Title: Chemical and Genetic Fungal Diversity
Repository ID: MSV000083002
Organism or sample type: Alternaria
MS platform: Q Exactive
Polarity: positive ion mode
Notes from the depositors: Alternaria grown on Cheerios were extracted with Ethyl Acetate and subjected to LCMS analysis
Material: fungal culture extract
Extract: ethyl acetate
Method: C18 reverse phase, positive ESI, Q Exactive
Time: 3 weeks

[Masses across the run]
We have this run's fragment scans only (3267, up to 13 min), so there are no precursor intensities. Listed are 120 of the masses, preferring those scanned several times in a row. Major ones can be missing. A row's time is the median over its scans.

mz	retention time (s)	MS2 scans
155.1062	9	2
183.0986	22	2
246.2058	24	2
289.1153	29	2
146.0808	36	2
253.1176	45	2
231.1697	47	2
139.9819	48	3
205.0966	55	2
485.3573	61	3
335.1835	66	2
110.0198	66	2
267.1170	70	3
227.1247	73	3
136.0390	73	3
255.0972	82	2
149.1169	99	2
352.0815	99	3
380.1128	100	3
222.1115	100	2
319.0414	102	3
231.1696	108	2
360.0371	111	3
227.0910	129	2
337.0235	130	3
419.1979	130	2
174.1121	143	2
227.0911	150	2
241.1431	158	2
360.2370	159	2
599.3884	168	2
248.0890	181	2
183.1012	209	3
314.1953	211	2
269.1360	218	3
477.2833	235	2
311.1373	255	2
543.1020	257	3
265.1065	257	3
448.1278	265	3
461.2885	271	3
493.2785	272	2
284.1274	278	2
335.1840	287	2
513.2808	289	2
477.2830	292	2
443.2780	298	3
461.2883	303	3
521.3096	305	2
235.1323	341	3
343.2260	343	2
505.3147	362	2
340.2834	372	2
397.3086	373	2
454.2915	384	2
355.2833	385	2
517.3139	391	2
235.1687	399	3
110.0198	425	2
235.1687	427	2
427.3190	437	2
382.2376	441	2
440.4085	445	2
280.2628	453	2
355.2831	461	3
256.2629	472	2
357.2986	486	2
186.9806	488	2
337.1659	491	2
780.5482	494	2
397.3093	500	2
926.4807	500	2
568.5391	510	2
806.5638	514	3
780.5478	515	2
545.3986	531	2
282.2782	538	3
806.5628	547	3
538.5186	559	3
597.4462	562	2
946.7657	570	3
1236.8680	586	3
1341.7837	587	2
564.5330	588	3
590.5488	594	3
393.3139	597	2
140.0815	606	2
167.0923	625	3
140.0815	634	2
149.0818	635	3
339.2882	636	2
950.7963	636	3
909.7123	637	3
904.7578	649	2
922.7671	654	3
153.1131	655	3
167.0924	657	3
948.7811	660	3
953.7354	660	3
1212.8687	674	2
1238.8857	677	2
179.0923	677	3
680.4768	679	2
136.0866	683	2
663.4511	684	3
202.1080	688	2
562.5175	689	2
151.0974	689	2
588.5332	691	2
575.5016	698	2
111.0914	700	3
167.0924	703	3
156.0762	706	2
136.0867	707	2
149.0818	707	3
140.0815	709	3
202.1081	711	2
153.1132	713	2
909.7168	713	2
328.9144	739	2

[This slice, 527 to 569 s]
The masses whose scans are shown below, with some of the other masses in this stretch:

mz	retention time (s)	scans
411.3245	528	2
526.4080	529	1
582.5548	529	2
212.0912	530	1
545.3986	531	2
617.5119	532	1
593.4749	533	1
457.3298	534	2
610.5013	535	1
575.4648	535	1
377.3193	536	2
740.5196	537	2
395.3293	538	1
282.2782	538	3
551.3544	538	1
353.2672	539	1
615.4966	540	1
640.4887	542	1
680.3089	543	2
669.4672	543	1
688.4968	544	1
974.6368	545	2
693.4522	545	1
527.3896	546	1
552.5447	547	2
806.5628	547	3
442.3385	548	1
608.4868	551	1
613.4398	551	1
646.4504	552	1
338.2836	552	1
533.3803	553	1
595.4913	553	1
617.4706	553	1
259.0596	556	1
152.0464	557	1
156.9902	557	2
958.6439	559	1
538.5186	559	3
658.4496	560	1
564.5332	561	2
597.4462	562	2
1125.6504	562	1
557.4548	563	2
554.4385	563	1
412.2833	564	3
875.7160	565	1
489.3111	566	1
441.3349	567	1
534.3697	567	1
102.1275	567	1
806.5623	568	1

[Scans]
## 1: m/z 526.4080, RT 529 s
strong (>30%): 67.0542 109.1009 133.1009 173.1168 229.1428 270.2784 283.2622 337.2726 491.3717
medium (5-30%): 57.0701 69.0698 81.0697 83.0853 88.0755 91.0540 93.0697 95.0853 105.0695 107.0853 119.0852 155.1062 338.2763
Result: Composition C30H56NO6+; not identified further. Confidence 0.99.
Annotated peaks: 491.3717 C30H51O5+ (loss of H2O + NH3) | 337.2726 C21H37O3+ | 283.2622 C18H35O2+ | 270.2784 C17H36NO+ | 229.1428 C12H21O4+ | 173.1168 C9H17O3+ | 155.1062 C9H15O2+ | 133.1009 C10H13+ | 119.0852 C9H11+ | 109.1009 C8H13+ | 107.0853 C8H11+ | 105.0695 C8H9+ | 95.0853 C7H11+ | 93.0697 C7H9+ | 91.0540 C7H7+ | 83.0853 C6H11+ | 81.0697 C6H9+ | 69.0698 C5H9+ | 67.0542 C5H7+ | 57.0701 C4H9+

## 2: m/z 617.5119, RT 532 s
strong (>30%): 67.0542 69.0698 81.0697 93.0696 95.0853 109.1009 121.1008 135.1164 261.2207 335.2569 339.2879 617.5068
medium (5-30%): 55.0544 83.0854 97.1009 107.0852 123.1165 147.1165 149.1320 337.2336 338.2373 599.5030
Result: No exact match. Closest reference: DG 36:6 ([M+H]+ 613.4827), shifted by +4.0313 (+H4). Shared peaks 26, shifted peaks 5. That gives C39H68O5 ([M+H]+). The formula is firmer than the structure.
Annotated peaks: 617.5068 C39H69O5+ precursor | 339.2879 C21H39O3+ | 335.2569 C21H35O3+ | 261.2207 C18H29O+ | 149.1320 C11H17+ | 147.1165 C11H15+ | 135.1164 C10H15+ | 123.1165 C9H15+ | 109.1009 C8H13+ | 107.0852 C8H11+ | 97.1009 C7H13+ | 95.0853 C7H11+ | 93.0696 C7H9+ | 83.0854 C6H11+ | 81.0697 C6H9+ | 69.0698 C5H9+ | 67.0542 C5H7+ | 55.0544 C4H7+

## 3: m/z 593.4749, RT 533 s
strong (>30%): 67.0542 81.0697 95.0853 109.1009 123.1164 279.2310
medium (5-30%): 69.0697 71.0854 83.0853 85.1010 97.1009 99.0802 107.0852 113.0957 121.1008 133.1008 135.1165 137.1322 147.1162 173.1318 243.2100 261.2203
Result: Composition C36H65O6+; not identified further. Confidence 0.99.
Annotated peaks: 279.2310 C18H31O2+ | 261.2203 C18H29O+ | 243.2100 C18H27+ | 173.1318 C13H17+ | 147.1162 C11H15+ | 137.1322 C10H17+ | 135.1165 C10H15+ | 133.1008 C10H13+ | 123.1164 C9H15+ | 113.0957 C7H13O+ | 109.1009 C8H13+ | 107.0852 C8H11+ | 99.0802 C6H11O+ | 97.1009 C7H13+ | 95.0853 C7H11+ | 85.1010 C6H13+ | 83.0853 C6H11+ | 81.0697 C6H9+ | 71.0854 C5H11+ | 69.0697 C5H9+ | 67.0542 C5H7+

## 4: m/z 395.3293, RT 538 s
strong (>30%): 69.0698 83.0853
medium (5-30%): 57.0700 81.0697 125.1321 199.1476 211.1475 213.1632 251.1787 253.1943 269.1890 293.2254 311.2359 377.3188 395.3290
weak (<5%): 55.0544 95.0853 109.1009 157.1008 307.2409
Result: C28H43O+; most likely C28H42O as [M+H]+. No structure assigned. Confidence 0.77. Likely class: Steroids and steroid derivatives.
Annotated peaks: 395.3290 C28H43O+ precursor | 377.3188 C28H41+ (loss of H2O) | 311.2359 C22H31O+ (loss of C6H12) | 307.2409 C23H31+ (loss of C5H12O) | 293.2254 C22H29+ | 269.1890 C19H25O+ | 253.1943 C19H25+ | 251.1787 C19H23+ | 213.1632 C16H21+ | 211.1475 C16H19+ | 199.1476 C15H19+ | 157.1008 C12H13+ | 125.1321 C9H17+ | 109.1009 C8H13+ | 95.0853 C7H11+ | 83.0853 C6H11+ | 81.0697 C6H9+ | 69.0698 C5H9+ | 57.0700 C4H9+ | 55.0544 C4H7+
Structure candidates, most likely first: CC(C)C(C)C=CC(C)C1CC=C2C3=C(CCC21C)C1(C)CCC(O)CC1=CC3 as [M+H]+, p=0.34 | Cerevisterol, CC(C)C(C)C=CC(C)C1CCC2C3=CC(O)C4(O)CC(O)CCC4(C)C3CCC21C as [M+H-2H2O]+, p=0.14 | something else, p=0.52

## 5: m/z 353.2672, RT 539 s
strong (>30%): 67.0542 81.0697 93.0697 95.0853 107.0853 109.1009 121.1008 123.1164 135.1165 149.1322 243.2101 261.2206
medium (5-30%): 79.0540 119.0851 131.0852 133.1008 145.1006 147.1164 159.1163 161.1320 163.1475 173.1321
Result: Composition C21H37O4+; not identified further. Confidence 1.00. Likely class: Fatty Acyls.
Annotated peaks: 261.2206 C18H29O+ (loss of C3H8O3) | 243.2101 C18H27+ | 173.1321 C13H17+ | 163.1475 C12H19+ | 161.1320 C12H17+ | 159.1163 C12H15+ | 149.1322 C11H17+ | 147.1164 C11H15+ | 145.1006 C11H13+ | 135.1165 C10H15+ | 133.1008 C10H13+ | 131.0852 C10H11+ | 123.1164 C9H15+ | 119.0851 C9H11+ | 109.1009 C8H13+ | 107.0853 C8H11+ | 95.0853 C7H11+ | 93.0697 C7H9+ | 81.0697 C6H9+ | 79.0540 C6H7+ | 67.0542 C5H7+

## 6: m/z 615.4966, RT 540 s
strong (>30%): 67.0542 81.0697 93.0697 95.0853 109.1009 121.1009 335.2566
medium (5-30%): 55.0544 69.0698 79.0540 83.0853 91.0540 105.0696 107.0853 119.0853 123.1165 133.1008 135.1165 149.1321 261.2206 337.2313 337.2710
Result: Composition C39H67O5+; not identified further. Confidence 0.99. Likely class: Glycerolipids.
Annotated peaks: 335.2566 C21H35O3+ | 261.2206 C18H29O+ | 149.1321 C11H17+ | 135.1165 C10H15+ | 133.1008 C10H13+ | 123.1165 C9H15+ | 119.0853 C9H11+ | 109.1009 C8H13+ | 107.0853 C8H11+ | 105.0696 C8H9+ | 95.0853 C7H11+ | 93.0697 C7H9+ | 91.0540 C7H7+ | 83.0853 C6H11+ | 81.0697 C6H9+ | 79.0540 C6H7+ | 69.0698 C5H9+ | 67.0542 C5H7+ | 55.0544 C4H7+

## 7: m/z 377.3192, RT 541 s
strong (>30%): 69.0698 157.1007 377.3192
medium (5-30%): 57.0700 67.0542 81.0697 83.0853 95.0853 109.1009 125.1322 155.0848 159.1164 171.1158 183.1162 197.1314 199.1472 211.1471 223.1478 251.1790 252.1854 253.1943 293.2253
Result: Composition C28H41+; not identified further. Confidence 1.00. Likely class: Steroids and steroid derivatives.
Annotated peaks: 377.3192 C28H41+ precursor | 293.2253 C22H29+ (loss of C6H12) | 253.1943 C19H25+ | 251.1790 C19H23+ | 223.1478 C17H19+ | 211.1471 C16H19+ | 199.1472 C15H19+ | 197.1314 C15H17+ | 183.1162 C14H15+ | 171.1158 C13H15+ | 159.1164 C12H15+ | 157.1007 C12H13+ | 155.0848 C12H11+ | 125.1322 C9H17+ | 109.1009 C8H13+ | 95.0853 C7H11+ | 83.0853 C6H11+ | 81.0697 C6H9+ | 69.0698 C5H9+ | 67.0542 C5H7+ | 57.0700 C4H9+

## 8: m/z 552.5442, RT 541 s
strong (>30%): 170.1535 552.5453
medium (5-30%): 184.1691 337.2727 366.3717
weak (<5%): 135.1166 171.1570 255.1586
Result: C34H70N3O2+; most likely C34H69N3O2 as [M+H]+. No structure assigned. Confidence 0.79. Likely class: Fatty Acyls.
Annotated peaks: 552.5453 C34H70N3O2+ precursor | 366.3717 C24H48NO+ | 184.1691 C11H22NO+ | 170.1535 C10H20NO+ | 135.1166 C10H15+
Structure candidates for C34H69N3O2 [M+H]+, most likely first: CCCCCCCCCCCCCCCCCCCC(=O)NCCCCNCCCNC(=O)CCCCCC (in silico), p=0.12 | something else, p=0.88

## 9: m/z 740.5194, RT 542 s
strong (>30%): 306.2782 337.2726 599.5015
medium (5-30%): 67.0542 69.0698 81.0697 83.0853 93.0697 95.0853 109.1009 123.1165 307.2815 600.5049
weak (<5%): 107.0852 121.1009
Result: Level 3: PE 36:4 | C41H74NO8P | [M+H]+.
Annotated peaks: 599.5015 C39H67O4+ | 337.2726 C21H37O3+ | 306.2782 C20H36NO+ | 123.1165 C9H15+ | 109.1009 C8H13+ | 107.0852 C8H11+ | 95.0853 C7H11+ | 93.0697 C7H9+ | 83.0853 C6H11+ | 81.0697 C6H9+ | 69.0698 C5H9+ | 67.0542 C5H7+

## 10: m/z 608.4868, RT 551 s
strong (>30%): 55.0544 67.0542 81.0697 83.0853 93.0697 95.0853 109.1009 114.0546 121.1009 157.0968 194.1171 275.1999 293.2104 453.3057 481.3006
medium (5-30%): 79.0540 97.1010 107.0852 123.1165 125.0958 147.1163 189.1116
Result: By mass alone: 157.0968 C7H13N2O2+, 147.1163 C11H15+, 125.0958 C8H13O+, 123.1165 C9H15+, 114.0546 C5H8NO2+, 109.1009 C8H13+, 107.0852 C8H11+, 97.1010 C7H13+, 95.0853 C7H11+, 93.0697 C7H9+, 83.0853 C6H11+, 81.0697 C6H9+, 79.0540 C6H7+, 67.0542 C5H7+, 55.0544 C4H7+.

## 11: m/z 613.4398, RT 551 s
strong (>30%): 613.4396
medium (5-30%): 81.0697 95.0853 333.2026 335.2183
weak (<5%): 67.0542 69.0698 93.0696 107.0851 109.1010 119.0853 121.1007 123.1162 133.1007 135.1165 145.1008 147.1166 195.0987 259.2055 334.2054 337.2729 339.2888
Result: By mass alone: 147.1166 C11H15+, 145.1008 C11H13+, 135.1165 C10H15+, 133.1007 C10H13+, 123.1162 C9H15+, 119.0853 C9H11+, 109.1010 C8H13+, 107.0851 C8H11+, 95.0853 C7H11+, 93.0696 C7H9+, 81.0697 C6H9+, 69.0698 C5H9+, 67.0542 C5H7+.

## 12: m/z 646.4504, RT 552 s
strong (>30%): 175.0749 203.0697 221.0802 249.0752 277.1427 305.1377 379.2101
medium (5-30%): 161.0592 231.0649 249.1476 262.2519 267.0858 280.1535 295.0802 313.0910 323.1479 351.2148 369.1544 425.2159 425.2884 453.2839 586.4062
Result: Unassigned.

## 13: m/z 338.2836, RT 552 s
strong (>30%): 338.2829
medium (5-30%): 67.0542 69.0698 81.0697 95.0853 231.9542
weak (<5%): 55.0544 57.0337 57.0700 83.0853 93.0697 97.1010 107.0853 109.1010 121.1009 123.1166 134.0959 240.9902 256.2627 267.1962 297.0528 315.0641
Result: By mass alone: 134.0959 C9H12N+, 123.1166 C9H15+, 109.1010 C8H13+, 107.0853 C8H11+, 97.1010 C7H13+, 95.0853 C7H11+, 93.0697 C7H9+, 83.0853 C6H11+, 81.0697 C6H9+, 69.0698 C5H9+, 67.0542 C5H7+, 57.0700 C4H9+, 57.0337 C3H5O+, 55.0544 C4H7+.

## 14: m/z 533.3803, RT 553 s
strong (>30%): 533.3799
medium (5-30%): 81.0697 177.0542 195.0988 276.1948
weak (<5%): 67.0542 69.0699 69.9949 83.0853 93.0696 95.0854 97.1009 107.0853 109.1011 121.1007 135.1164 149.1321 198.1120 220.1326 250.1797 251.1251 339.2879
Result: C32H53O6+; most likely C32H52O6 as [M+H]+. No structure assigned. A better scan would help confirm this. Confidence 0.85.
Annotated peaks: 533.3799 C32H53O6+ precursor | 339.2879 C21H39O3+ | 177.0542 C10H9O3+ | 149.1321 C11H17+ | 135.1164 C10H15+ | 109.1011 C8H13+ | 107.0853 C8H11+ | 97.1009 C7H13+ | 95.0854 C7H11+ | 93.0696 C7H9+ | 83.0853 C6H11+ | 81.0697 C6H9+ | 69.0699 C5H9+ | 67.0542 C5H7+

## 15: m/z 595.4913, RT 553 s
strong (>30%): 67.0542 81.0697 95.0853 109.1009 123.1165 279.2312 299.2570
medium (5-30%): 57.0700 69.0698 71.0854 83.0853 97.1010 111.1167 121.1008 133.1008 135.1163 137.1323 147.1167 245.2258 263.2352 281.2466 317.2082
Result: Best ion formula, uncertain: C36H67O6+. Confidence 0.81.
Annotated peaks: 299.2570 C18H35O3+ | 281.2466 C18H33O2+ | 279.2312 C18H31O2+ | 245.2258 C18H29+ | 147.1167 C11H15+ | 137.1323 C10H17+ | 135.1163 C10H15+ | 133.1008 C10H13+ | 123.1165 C9H15+ | 111.1167 C8H15+ | 109.1009 C8H13+ | 97.1010 C7H13+ | 95.0853 C7H11+ | 83.0853 C6H11+ | 81.0697 C6H9+ | 71.0854 C5H11+ | 69.0698 C5H9+ | 67.0542 C5H7+ | 57.0700 C4H9+

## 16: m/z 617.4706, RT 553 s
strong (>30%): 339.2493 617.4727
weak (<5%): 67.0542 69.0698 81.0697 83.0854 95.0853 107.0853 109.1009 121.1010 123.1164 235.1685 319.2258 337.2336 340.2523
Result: Best ion formula, uncertain: C36H66NaO6+. A better scan would help confirm this. Confidence 0.61.
Annotated peaks: 617.4727 C36H66NaO6+ precursor | 339.2493 C18H36NaO4+ | 337.2336 C18H34NaO4+ | 319.2258 C20H31O3+ | 235.1685 C15H23O2+ | 123.1164 C9H15+ | 109.1009 C8H13+ | 107.0853 C8H11+ | 95.0853 C7H11+ | 83.0854 C6H11+ | 81.0697 C6H9+ | 69.0698 C5H9+ | 67.0542 C5H7+

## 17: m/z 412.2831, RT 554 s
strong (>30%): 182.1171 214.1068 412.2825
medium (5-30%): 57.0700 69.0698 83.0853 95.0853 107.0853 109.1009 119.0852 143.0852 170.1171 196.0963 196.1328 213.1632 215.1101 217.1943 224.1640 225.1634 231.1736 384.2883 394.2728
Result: Composition C26H38NO3+; not identified further. Confidence 0.99. Likely class: Prenol lipids.
Annotated peaks: 412.2825 C26H38NO3+ precursor | 394.2728 C26H36NO2+ (loss of H2O) | 384.2883 C25H38NO2+ (loss of CO) | 231.1736 C16H23O+ | 225.1634 C17H21+ | 224.1640 C13H22NO2+ | 217.1943 C16H25+ | 213.1632 C16H21+ | 196.1328 C11H18NO2+ | 196.0963 C10H14NO3+ | 182.1171 C10H16NO2+ | 170.1171 C9H16NO2+ | 143.0852 C11H11+ | 119.0852 C9H11+ | 109.1009 C8H13+ | 107.0853 C8H11+ | 95.0853 C7H11+ | 83.0853 C6H11+ | 69.0698 C5H9+ | 57.0700 C4H9+

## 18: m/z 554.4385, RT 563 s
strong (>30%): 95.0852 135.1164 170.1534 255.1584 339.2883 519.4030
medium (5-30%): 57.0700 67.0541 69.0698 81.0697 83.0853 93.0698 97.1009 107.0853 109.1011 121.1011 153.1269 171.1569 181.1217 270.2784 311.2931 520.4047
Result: Composition C32H60NO6+; not identified further. Confidence 1.00. Likely class: Glycerolipids.
Annotated peaks: 519.4030 C32H55O5+ (loss of H2O + NH3) | 339.2883 C21H39O3+ | 311.2931 C20H39O2+ | 270.2784 C17H36NO+ | 255.1584 C14H23O4+ | 181.1217 C11H17O2+ | 170.1534 C10H20NO+ | 153.1269 C10H17O+ | 135.1164 C10H15+ | 109.1011 C8H13+ | 107.0853 C8H11+ | 97.1009 C7H13+ | 95.0852 C7H11+ | 93.0698 C7H9+ | 83.0853 C6H11+ | 81.0697 C6H9+ | 69.0698 C5H9+ | 67.0541 C5H7+ | 57.0700 C4H9+

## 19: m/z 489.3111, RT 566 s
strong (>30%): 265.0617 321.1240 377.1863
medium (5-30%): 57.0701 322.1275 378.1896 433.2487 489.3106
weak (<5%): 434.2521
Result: C29H46O4P+; most likely C29H45O4P as [M+H]+. No structure assigned. Confidence 0.96. Likely class: Organic phosphoric acids and derivatives.
Annotated peaks: 489.3106 C29H46O4P+ precursor | 433.2487 C25H38O4P+ (loss of C4H8) | 377.1863 C21H30O4P+ | 321.1240 C17H22O4P+ | 265.0617 C13H14O4P+ | 57.0701 C4H9+

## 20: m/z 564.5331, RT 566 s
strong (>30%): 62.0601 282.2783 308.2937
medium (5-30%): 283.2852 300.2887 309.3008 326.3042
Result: C36H70NO3+; most likely C36H69NO3 as [M+H]+. No structure assigned. Confidence 0.92. Likely class: Fatty Acyls.
Annotated peaks: 326.3042 C20H40NO2+ | 308.2937 C20H38NO+ | 300.2887 C18H38NO2+ | 282.2783 C18H36NO+ | 62.0601 C2H8NO+
Structure candidates for C36H69NO3 [M+H]+, most likely first: N-hexadecanoyl-N-(2-hydroxyethyl)octadec-9-enamide, CCCCCCCCC=CCCCCCCCC(=O)N(CCO)C(=O)CCCCCCCCCCCCCCC, p=0.19 | CCCCCCCCC=CCCCCCCCC(=O)NCCOC(=O)CCCCCCCCCCCCCCC (in silico), p=0.10 | CCCCCCCCC=CCCCCCCCC(=O)OCCNC(=O)CCCCCCCCCCCCCCC (in silico), p=0.07 | something else, p=0.64

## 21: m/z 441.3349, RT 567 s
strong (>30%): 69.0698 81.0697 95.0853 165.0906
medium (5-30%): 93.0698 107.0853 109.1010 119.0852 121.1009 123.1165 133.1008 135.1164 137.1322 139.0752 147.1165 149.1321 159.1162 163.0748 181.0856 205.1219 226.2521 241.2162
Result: C29H45O3+; most likely C29H44O3 as [M+H]+. No structure assigned. Confidence 0.80. Likely class: Prenol lipids.
Annotated peaks: 241.2162 C15H29O2+ | 205.1219 C13H17O2+ | 181.0856 C10H13O3+ | 165.0906 C10H13O2+ | 163.0748 C10H11O2+ | 159.1162 C12H15+ | 149.1321 C11H17+ | 147.1165 C11H15+ | 139.0752 C8H11O2+ | 137.1322 C10H17+ | 135.1164 C10H15+ | 133.1008 C10H13+ | 123.1165 C9H15+ | 119.0852 C9H11+ | 109.1010 C8H13+ | 107.0853 C8H11+ | 95.0853 C7H11+ | 93.0698 C7H9+ | 81.0697 C6H9+ | 69.0698 C5H9+
Structure candidates for C29H44O3 [M+H]+, most likely first: Vatiquinone, CC(C)=CCCC(C)=CCCC(C)=CCCC(C)(O)CCC1=C(C)C(=O)C(C)=C(C)C1=O, p=0.41 | 13'-hydroxy-alpha-tocotrienol, CC(=CCCC(C)=CCCC(C)=CCCC1(C)CCc2c(C)c(O)c(C)c(C)c2O1)CO, p=0.13 | CC(C)=CCCC(C)=CCCC(C)=CCCC1(C)CCc2c(CO)c(O)c(C)c(C)c2O1, p=0.06 | something else, p=0.40

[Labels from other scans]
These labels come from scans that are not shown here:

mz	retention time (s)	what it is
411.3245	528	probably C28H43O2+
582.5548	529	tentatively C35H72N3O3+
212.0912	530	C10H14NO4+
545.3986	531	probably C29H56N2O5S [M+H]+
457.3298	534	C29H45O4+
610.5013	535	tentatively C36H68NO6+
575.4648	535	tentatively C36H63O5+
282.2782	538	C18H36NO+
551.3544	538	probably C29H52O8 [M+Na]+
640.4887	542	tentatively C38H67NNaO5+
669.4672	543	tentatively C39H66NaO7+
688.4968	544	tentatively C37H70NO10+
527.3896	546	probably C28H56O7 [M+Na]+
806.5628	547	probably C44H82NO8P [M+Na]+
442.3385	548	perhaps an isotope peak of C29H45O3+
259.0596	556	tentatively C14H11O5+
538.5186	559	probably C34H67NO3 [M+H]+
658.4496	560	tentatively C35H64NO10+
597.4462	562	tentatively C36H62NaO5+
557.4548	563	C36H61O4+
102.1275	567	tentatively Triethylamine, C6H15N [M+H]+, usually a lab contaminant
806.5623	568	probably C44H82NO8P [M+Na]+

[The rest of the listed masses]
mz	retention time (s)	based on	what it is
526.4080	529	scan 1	C30H56NO6+
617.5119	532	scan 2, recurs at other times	probably C39H68O5 [M+H]+ (perhaps background, or a peak's tail)
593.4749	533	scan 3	C36H65O6+
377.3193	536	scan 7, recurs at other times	C28H41+ (perhaps background, or a peak's tail)
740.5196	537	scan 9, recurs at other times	PE 36:4, C41H74NO8P [M+H]+ (perhaps background, or a peak's tail)
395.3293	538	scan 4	probably C28H42O [M+H]+
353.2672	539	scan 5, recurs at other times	C21H37O4+ (perhaps background, or a peak's tail)
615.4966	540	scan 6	C39H67O5+
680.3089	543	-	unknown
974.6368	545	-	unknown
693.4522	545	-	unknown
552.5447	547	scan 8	probably C34H69N3O2 [M+H]+
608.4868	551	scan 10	unknown
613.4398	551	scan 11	unknown
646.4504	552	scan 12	unknown
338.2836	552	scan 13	unknown
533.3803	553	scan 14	probably C32H52O6 [M+H]+
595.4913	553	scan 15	tentatively C36H67O6+
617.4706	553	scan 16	tentatively C36H66NaO6+
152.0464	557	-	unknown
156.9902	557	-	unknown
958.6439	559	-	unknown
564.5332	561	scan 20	probably C36H69NO3 [M+H]+
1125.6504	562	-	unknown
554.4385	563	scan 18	C32H60NO6+
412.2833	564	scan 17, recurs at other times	C26H38NO3+ (perhaps background, or a peak's tail)
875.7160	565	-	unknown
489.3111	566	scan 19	probably C29H45O4P [M+H]+
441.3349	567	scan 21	probably C29H44O3 [M+H]+
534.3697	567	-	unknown